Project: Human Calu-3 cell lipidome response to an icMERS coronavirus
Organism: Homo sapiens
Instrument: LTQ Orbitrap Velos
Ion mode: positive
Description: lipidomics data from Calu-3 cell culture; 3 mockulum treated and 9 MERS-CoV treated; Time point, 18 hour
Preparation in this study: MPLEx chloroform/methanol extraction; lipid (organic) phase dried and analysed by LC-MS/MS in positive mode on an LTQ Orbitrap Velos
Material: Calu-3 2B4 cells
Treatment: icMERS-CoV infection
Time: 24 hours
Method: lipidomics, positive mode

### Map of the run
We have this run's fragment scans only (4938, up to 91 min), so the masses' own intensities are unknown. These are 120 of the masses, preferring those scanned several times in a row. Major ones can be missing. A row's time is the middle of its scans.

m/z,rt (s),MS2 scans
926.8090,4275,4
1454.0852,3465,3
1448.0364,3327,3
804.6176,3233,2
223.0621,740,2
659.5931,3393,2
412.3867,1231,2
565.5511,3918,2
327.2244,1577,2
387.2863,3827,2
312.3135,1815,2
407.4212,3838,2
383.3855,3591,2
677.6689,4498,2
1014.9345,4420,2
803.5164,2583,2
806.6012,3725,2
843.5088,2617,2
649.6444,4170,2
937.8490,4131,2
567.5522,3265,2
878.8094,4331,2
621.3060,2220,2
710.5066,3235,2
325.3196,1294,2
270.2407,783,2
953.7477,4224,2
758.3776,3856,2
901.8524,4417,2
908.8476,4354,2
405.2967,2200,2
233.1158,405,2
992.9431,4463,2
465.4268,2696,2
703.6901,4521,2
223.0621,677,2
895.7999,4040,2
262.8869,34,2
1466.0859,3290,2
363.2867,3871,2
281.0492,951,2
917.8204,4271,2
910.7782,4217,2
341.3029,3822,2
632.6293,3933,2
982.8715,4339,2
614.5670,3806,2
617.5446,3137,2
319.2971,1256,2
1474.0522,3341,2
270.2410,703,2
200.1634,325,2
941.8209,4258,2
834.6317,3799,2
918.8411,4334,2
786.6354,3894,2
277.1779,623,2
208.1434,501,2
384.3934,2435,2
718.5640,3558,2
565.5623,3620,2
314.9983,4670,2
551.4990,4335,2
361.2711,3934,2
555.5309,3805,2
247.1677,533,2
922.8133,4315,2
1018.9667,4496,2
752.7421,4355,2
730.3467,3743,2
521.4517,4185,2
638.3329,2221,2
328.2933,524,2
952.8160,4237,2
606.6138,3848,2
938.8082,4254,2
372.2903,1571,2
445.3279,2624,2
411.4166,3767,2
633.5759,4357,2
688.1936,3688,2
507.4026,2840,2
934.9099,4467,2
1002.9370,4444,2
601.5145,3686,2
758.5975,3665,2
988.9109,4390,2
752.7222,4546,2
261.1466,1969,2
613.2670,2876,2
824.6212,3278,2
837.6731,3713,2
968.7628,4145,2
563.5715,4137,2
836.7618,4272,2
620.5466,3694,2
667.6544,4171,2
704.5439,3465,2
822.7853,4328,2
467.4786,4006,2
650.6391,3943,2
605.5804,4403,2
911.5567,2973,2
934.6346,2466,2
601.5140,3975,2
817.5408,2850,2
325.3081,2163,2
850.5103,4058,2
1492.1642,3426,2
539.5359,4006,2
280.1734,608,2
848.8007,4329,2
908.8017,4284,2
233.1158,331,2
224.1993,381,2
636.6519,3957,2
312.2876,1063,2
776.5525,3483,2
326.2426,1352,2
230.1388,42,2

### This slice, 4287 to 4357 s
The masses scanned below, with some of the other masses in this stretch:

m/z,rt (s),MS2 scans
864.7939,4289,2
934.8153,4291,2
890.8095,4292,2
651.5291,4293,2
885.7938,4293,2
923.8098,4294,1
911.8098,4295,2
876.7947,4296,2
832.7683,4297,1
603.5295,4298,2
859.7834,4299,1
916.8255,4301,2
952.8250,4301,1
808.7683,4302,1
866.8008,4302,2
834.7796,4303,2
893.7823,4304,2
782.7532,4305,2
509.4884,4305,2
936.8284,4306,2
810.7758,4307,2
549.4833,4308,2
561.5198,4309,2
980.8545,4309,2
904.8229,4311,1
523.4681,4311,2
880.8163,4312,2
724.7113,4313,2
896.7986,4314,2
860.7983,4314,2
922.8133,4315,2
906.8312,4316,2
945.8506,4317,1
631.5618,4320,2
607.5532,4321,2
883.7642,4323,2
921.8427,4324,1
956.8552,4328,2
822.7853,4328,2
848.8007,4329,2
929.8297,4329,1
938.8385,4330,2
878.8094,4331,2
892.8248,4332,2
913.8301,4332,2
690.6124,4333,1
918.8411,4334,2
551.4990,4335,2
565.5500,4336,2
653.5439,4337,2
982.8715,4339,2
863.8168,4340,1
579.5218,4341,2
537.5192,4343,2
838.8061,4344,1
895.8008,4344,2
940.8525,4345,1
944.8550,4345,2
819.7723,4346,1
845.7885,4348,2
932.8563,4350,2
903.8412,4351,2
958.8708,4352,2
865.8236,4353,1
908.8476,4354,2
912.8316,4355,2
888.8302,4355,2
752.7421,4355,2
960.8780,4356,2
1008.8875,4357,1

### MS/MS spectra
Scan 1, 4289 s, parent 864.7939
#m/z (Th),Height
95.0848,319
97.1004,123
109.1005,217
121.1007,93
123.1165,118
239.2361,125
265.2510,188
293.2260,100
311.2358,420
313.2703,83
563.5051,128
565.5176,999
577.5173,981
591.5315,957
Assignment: Lipid: TG 51:1 (C54H102O6, [M+NH4]+). Sum composition; the individual chains are not resolved.
Fragment ions: 591.5315: C38H71O4+; 577.5173: C37H69O4+; 565.5176: C36H69O4+; 311.2358: C22H31O+; 293.2260: C22H29+; 265.2510: C18H33O+; 239.2361: C16H31O+; 123.1165: C9H15+; 121.1007: C9H13+; 109.1005: C8H13+; 97.1004: C7H13+; 95.0848: C7H11+

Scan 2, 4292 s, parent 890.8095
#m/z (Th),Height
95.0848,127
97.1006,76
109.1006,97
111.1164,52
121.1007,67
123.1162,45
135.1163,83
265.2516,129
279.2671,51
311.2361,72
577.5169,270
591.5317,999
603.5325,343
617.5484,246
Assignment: Lipid: TG 53:2 (C56H104O6, [M+NH4]+). Sum composition; the individual chains are not resolved.
Fragment ions: 617.5484: C40H73O4+; 603.5325: C39H71O4+; 591.5317: C38H71O4+; 577.5169: C37H69O4+; 311.2361: C22H31O+; 279.2671: C19H35O+; 265.2516: C18H33O+; 135.1163: C10H15+; 123.1162: C9H15+; 121.1007: C9H13+; 111.1164: C8H15+; 109.1006: C8H13+; 97.1006: C7H13+; 95.0848: C7H11+

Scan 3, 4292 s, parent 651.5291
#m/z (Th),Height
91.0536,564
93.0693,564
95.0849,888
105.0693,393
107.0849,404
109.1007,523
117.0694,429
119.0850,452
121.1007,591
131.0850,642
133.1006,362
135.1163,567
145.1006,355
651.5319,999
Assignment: Composition C43H71O4+; not identified further.
Fragment ions: 651.5319: C43H71O4+ (precursor); 145.1006: C11H13+; 135.1163: C10H15+; 133.1006: C10H13+; 131.0850: C10H11+; 121.1007: C9H13+; 119.0850: C9H11+; 117.0694: C9H9+; 109.1007: C8H13+; 107.0849: C8H11+; 105.0693: C8H9+; 95.0849: C7H11+; 93.0693: C7H9+; 91.0536: C7H7+

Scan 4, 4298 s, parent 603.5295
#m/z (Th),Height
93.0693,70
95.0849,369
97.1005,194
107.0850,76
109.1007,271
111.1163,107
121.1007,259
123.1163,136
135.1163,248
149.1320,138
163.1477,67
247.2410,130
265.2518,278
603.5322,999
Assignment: Composition C39H71O4+; not identified further. Likely class: Glycerolipids.
Fragment ions: 603.5322: C39H71O4+ (precursor); 265.2518: C18H33O+; 247.2410: C18H31+; 163.1477: C12H19+; 149.1320: C11H17+; 135.1163: C10H15+; 123.1163: C9H15+; 121.1007: C9H13+; 111.1163: C8H15+; 109.1007: C8H13+; 107.0850: C8H11+; 97.1005: C7H13+; 95.0849: C7H11+; 93.0693: C7H9+

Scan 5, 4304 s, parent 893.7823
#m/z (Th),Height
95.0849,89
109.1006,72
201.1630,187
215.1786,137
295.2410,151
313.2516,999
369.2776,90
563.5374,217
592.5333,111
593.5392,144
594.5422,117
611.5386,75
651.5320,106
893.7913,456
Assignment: Fragments with one fitting formula: 109.1006 C8H13+, 95.0849 C7H11+. No confident formula. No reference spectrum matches.

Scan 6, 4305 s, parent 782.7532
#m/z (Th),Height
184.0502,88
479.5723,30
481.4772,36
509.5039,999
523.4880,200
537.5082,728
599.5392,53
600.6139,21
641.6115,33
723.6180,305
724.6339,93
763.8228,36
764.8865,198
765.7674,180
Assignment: Ion formula probably C49H100NO5+.

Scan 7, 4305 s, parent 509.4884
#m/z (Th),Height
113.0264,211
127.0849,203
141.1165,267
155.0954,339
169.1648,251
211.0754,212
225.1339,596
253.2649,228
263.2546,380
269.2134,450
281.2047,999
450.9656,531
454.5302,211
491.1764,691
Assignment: Ion formula probably C33H65O3+. A better scan would help confirm this. Some main peaks are unassigned, so the spectrum may be mixed.

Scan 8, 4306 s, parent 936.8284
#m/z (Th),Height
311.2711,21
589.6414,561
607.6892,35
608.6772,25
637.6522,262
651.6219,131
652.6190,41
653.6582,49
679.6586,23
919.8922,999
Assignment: Ion formula probably C61H110NO5+. A better scan would help confirm this.

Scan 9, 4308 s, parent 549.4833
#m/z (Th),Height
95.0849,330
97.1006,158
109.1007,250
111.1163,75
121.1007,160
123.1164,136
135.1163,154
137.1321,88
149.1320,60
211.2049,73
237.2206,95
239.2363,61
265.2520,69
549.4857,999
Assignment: Composition C35H65O4+; not identified further.
Fragment ions: 549.4857: C35H65O4+ (precursor); 265.2520: C18H33O+; 239.2363: C16H31O+; 237.2206: C16H29O+; 211.2049: C14H27O+; 149.1320: C11H17+; 137.1321: C10H17+; 135.1163: C10H15+; 123.1164: C9H15+; 121.1007: C9H13+; 111.1163: C8H15+; 109.1007: C8H13+; 97.1006: C7H13+; 95.0849: C7H11+

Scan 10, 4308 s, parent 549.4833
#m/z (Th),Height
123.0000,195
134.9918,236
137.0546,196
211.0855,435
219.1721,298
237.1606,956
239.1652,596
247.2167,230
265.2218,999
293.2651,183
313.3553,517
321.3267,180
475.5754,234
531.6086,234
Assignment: Composition C35H65O4+; not identified further. A better scan would help confirm this.

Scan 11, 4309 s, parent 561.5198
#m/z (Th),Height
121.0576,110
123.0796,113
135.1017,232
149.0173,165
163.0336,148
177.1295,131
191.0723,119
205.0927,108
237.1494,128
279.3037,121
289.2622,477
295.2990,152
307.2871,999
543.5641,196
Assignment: Ion formula probably C37H69O3+. This ion alone may not settle the call. Some main peaks are unassigned, so the spectrum may be mixed.

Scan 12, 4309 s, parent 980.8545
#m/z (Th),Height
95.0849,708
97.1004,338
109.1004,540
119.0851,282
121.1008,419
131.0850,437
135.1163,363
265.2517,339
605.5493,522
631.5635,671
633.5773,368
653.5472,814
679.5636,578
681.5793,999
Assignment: Composition C63H114NO6+; not identified further.
Fragment ions: 681.5793: C45H77O4+; 679.5636: C45H75O4+; 653.5472: C43H73O4+; 633.5773: C41H77O4+; 631.5635: C41H75O4+; 605.5493: C39H73O4+; 265.2517: C18H33O+; 135.1163: C10H15+; 131.0850: C10H11+; 121.1008: C9H13+; 119.0851: C9H11+; 109.1004: C8H13+; 97.1004: C7H13+; 95.0849: C7H11+

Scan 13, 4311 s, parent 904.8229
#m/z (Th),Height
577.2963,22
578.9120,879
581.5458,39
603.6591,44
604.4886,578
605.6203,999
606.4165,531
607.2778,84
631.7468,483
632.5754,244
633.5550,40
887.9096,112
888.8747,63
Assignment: Composition C57H110NO6+; not identified further. A better scan would help confirm this. Some main peaks are unassigned, so the spectrum may be mixed.

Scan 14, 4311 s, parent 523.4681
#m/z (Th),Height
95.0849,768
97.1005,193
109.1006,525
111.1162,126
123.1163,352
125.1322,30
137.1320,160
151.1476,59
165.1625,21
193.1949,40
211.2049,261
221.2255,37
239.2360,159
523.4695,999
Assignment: Composition C33H63O4+; not identified further.
Fragment ions: 523.4695: C33H63O4+ (precursor); 239.2360: C16H31O+; 221.2255: C16H29+; 211.2049: C14H27O+; 193.1949: C14H25+; 151.1476: C11H19+; 137.1320: C10H17+; 123.1163: C9H15+; 111.1162: C8H15+; 109.1006: C8H13+; 97.1005: C7H13+; 95.0849: C7H11+

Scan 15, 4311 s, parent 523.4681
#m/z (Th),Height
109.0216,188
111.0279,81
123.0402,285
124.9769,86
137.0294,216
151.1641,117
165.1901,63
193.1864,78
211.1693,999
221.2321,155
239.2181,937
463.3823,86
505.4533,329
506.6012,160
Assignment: Ion formula probably C33H63O4+.

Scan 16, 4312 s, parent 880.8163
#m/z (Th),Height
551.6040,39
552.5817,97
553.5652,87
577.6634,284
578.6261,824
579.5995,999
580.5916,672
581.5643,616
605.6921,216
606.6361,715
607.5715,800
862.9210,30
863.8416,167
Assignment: Ion formula probably C55H108NO6+. The selected precursor is its M+2 isotope peak.

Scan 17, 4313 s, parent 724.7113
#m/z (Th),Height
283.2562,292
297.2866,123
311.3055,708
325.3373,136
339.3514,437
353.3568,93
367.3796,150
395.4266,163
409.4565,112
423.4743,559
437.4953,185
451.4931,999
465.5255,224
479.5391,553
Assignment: Ion formula probably C46H94NO4+. A better scan would help confirm this.

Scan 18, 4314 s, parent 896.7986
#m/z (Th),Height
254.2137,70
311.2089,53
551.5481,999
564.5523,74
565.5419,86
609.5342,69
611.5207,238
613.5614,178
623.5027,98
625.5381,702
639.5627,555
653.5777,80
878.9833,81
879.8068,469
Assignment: Ion formula probably C58H106NO5+. A better scan would help confirm this.

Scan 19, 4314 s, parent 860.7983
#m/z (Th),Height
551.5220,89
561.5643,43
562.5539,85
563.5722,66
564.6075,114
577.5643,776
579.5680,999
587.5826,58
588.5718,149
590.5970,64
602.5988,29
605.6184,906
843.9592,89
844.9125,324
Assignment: Ion formula probably C55H106NO5+. A better scan would help confirm this.
Possible structures for C55H102O5 [M+NH4]+ (probability): 3,4,5-trihexadecoxybenzoic acid, CCCCCCCCCCCCCCCCOc1cc(C(=O)O)cc(OCCCCCCCCCCCCCCCC)c1OCCCCCCCCCCCCCCCC, p=0.21; other, p=0.79
Fragment ions: 605.6184: C41H81O2+; 588.5718: C39H74NO2+; 579.5680: C38H75O3+; 564.6075: C38H78NO+; 563.5722: C38H75O2+; 562.5539: C37H72NO2+

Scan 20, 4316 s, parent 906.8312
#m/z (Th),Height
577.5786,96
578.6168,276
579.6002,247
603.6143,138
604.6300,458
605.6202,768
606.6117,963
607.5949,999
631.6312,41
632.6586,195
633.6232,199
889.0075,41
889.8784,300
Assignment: Composition C57H110NO6+; not identified further. The selected precursor is its M+2 isotope peak.

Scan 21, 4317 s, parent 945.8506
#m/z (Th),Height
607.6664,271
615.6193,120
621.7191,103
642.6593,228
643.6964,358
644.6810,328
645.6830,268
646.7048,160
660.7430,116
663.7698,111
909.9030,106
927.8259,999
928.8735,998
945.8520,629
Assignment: Ion formula probably C59H113N2O6+. This ion alone may not settle the call.

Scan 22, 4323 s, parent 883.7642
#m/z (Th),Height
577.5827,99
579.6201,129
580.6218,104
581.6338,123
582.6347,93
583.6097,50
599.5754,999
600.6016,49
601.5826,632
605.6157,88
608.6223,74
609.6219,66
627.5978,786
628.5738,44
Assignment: Composition C55H104NaO6+; not identified further. A better scan would help confirm this.

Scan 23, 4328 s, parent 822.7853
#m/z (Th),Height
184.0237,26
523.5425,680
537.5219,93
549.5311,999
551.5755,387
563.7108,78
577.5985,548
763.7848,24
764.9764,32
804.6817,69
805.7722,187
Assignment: Ion formula probably C52H104NO5+.

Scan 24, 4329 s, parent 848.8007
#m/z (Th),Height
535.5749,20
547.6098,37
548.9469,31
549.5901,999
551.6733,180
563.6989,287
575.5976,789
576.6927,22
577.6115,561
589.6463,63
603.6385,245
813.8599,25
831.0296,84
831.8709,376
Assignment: Ion formula probably C54H106NO5+. A better scan would help confirm this.

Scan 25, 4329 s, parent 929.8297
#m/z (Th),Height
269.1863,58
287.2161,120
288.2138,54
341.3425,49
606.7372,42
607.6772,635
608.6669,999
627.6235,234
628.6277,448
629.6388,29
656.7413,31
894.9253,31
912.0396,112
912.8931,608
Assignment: Ion formula probably C59H110NO6+. The selected precursor is its M+1 isotope peak.

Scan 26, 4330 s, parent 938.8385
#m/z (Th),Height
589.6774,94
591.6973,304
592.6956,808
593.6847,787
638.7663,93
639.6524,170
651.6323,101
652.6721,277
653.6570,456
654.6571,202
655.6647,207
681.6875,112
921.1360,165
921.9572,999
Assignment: Ion formula probably C61H110NO5+. The selected precursor is its M+2 isotope peak.

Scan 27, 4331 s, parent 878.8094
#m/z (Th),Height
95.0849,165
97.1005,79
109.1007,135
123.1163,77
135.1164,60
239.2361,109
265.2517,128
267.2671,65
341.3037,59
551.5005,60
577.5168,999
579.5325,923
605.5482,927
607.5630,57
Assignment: triacylglycerol; TG 52:1; C55H104O6; [M+NH4]+. Only the total of carbons and double bonds is known.
Fragment ions: 607.5630: C39H75O4+; 605.5482: C39H73O4+; 579.5325: C37H71O4+; 577.5168: C37H69O4+; 551.5005: C35H67O4+; 341.3037: C21H41O3+; 267.2671: C18H35O+; 265.2517: C18H33O+; 239.2361: C16H31O+; 135.1164: C10H15+; 123.1163: C9H15+; 109.1007: C8H13+; 97.1005: C7H13+; 95.0849: C7H11+

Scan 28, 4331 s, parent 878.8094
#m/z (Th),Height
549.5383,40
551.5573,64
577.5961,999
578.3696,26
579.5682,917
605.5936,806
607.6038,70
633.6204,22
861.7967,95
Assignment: Ion formula probably C55H108NO6+. A better scan would help confirm this.

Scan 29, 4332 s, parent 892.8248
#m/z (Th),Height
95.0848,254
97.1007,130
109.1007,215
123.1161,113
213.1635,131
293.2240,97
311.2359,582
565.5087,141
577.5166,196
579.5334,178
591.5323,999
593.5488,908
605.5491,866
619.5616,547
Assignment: [M+NH4]+ of TG 53:1, C56H106O6 (rule-based lipid annotation). Sum composition; the individual chains are not resolved.
Fragment ions: 619.5616: C40H75O4+; 605.5491: C39H73O4+; 593.5488: C38H73O4+; 591.5323: C38H71O4+; 579.5334: C37H71O4+; 577.5166: C37H69O4+; 311.2359: C22H31O+; 213.1635: C16H21+; 123.1161: C9H15+; 109.1007: C8H13+; 97.1007: C7H13+; 95.0848: C7H11+

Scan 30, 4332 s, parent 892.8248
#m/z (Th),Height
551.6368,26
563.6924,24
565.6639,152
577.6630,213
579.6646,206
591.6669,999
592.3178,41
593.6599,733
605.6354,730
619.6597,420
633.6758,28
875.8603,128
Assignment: Ion formula probably C56H110NO6+.
Fragment ions: 593.6599: C41H85O+; 577.6630: C41H85+

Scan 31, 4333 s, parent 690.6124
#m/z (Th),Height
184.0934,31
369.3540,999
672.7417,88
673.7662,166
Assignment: Ion formula probably C47H80NO2+.

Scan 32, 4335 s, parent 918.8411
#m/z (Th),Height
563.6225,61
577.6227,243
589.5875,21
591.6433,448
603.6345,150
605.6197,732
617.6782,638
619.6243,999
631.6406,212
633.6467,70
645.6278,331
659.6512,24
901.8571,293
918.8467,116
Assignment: Composition C58H112NO6+; not identified further.
Fragment ions: 918.8467: C58H112NO6+ (precursor); 605.6197: C41H81O2+; 591.6433: C41H83O+

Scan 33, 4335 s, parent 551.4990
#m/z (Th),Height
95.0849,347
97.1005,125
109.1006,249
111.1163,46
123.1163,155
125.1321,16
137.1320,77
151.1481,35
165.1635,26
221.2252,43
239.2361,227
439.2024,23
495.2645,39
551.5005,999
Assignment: Composition C35H67O4+; not identified further.
Fragment ions: 551.5005: C35H67O4+ (precursor); 239.2361: C16H31O+; 221.2252: C16H29+; 165.1635: C12H21+; 151.1481: C11H19+; 137.1320: C10H17+; 125.1321: C9H17+; 123.1163: C9H15+; 111.1163: C8H15+; 109.1006: C8H13+; 97.1005: C7H13+; 95.0849: C7H11+

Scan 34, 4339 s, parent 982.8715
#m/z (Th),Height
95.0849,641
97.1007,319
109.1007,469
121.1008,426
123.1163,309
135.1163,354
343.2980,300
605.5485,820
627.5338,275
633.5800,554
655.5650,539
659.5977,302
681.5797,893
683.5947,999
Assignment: triacylglycerol; TG 60:5; C63H112O6; [M+NH4]+.
Fragment ions: 683.5947: C45H79O4+; 681.5797: C45H77O4+; 659.5977: C43H79O4+; 655.5650: C43H75O4+; 633.5800: C41H77O4+; 627.5338: C41H71O4+; 605.5485: C39H73O4+; 343.2980: C24H39O+; 135.1163: C10H15+; 123.1163: C9H15+; 121.1008: C9H13+; 109.1007: C8H13+; 97.1007: C7H13+; 95.0849: C7H11+

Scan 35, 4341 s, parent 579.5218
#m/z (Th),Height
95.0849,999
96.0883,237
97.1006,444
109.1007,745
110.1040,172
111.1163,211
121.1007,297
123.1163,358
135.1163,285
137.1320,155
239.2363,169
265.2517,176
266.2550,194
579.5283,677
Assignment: Ion formula probably C37H69O4+.

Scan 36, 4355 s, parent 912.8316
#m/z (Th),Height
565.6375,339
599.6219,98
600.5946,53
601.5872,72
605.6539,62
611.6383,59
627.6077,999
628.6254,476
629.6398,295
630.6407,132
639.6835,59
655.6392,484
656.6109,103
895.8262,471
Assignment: Ion formula probably C59H110NO5+.

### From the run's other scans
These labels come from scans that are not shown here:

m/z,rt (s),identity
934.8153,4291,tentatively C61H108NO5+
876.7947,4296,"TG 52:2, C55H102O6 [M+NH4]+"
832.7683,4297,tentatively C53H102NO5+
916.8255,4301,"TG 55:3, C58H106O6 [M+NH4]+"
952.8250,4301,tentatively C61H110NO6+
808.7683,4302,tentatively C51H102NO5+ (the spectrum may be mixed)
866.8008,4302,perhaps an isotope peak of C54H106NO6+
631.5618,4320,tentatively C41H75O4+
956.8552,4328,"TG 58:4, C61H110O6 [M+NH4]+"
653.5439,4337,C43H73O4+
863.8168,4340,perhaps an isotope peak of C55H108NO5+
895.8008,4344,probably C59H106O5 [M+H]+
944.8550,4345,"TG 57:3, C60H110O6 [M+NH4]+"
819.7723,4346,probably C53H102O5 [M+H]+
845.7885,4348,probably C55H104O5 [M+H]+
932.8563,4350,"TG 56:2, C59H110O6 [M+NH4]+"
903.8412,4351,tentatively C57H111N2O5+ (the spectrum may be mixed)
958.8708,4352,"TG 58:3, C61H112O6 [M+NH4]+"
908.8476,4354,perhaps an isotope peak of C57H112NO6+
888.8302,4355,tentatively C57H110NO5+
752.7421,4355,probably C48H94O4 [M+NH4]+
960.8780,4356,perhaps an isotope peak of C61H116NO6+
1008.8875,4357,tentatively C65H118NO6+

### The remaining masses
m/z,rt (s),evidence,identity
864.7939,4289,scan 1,"TG 51:1, C54H102O6 [M+NH4]+"
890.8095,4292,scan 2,"TG 53:2, C56H104O6 [M+NH4]+"
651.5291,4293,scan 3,C43H71O4+
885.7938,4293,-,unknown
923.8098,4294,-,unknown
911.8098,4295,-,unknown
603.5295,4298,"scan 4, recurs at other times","C39H71O4+ (perhaps background, or a peak's tail)"
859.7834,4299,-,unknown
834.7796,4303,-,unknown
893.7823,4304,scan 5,unknown
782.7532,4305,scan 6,tentatively C49H100NO5+
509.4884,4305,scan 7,tentatively C33H65O3+ (the spectrum may be mixed)
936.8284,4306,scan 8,tentatively C61H110NO5+
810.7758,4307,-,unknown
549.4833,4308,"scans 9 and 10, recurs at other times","C35H65O4+ (perhaps background, or a peak's tail)"
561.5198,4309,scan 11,tentatively C37H69O3+ (the spectrum may be mixed)
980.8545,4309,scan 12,C63H114NO6+
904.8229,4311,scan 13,probably C57H110NO6+ (the spectrum may be mixed)
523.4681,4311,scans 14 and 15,C33H63O4+
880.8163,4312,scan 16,perhaps an isotope peak of C55H108NO6+
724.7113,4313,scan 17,tentatively C46H94NO4+
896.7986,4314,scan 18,tentatively C58H106NO5+
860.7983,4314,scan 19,tentatively C55H106NO5+
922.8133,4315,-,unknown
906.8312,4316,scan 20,perhaps an isotope peak of C57H110NO6+
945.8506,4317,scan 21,tentatively C59H113N2O6+
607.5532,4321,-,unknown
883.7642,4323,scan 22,probably C55H104NaO6+
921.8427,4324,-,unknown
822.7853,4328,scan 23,tentatively C52H104NO5+
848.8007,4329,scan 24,tentatively C54H106NO5+
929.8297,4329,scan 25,perhaps an isotope peak of C59H110NO6+
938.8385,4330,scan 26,perhaps an isotope peak of C61H110NO5+
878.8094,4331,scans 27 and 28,"TG 52:1, C55H104O6 [M+NH4]+"
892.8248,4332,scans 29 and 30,"TG 53:1, C56H106O6 [M+NH4]+"
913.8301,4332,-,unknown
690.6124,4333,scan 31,tentatively C47H80NO2+
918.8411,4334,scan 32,C58H112NO6+
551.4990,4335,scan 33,C35H67O4+
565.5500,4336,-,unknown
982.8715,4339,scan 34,"TG 60:5, C63H112O6 [M+NH4]+"
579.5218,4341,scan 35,perhaps an isotope peak of C37H69O4+
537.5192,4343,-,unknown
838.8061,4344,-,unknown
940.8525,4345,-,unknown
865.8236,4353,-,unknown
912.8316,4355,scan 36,tentatively C59H110NO5+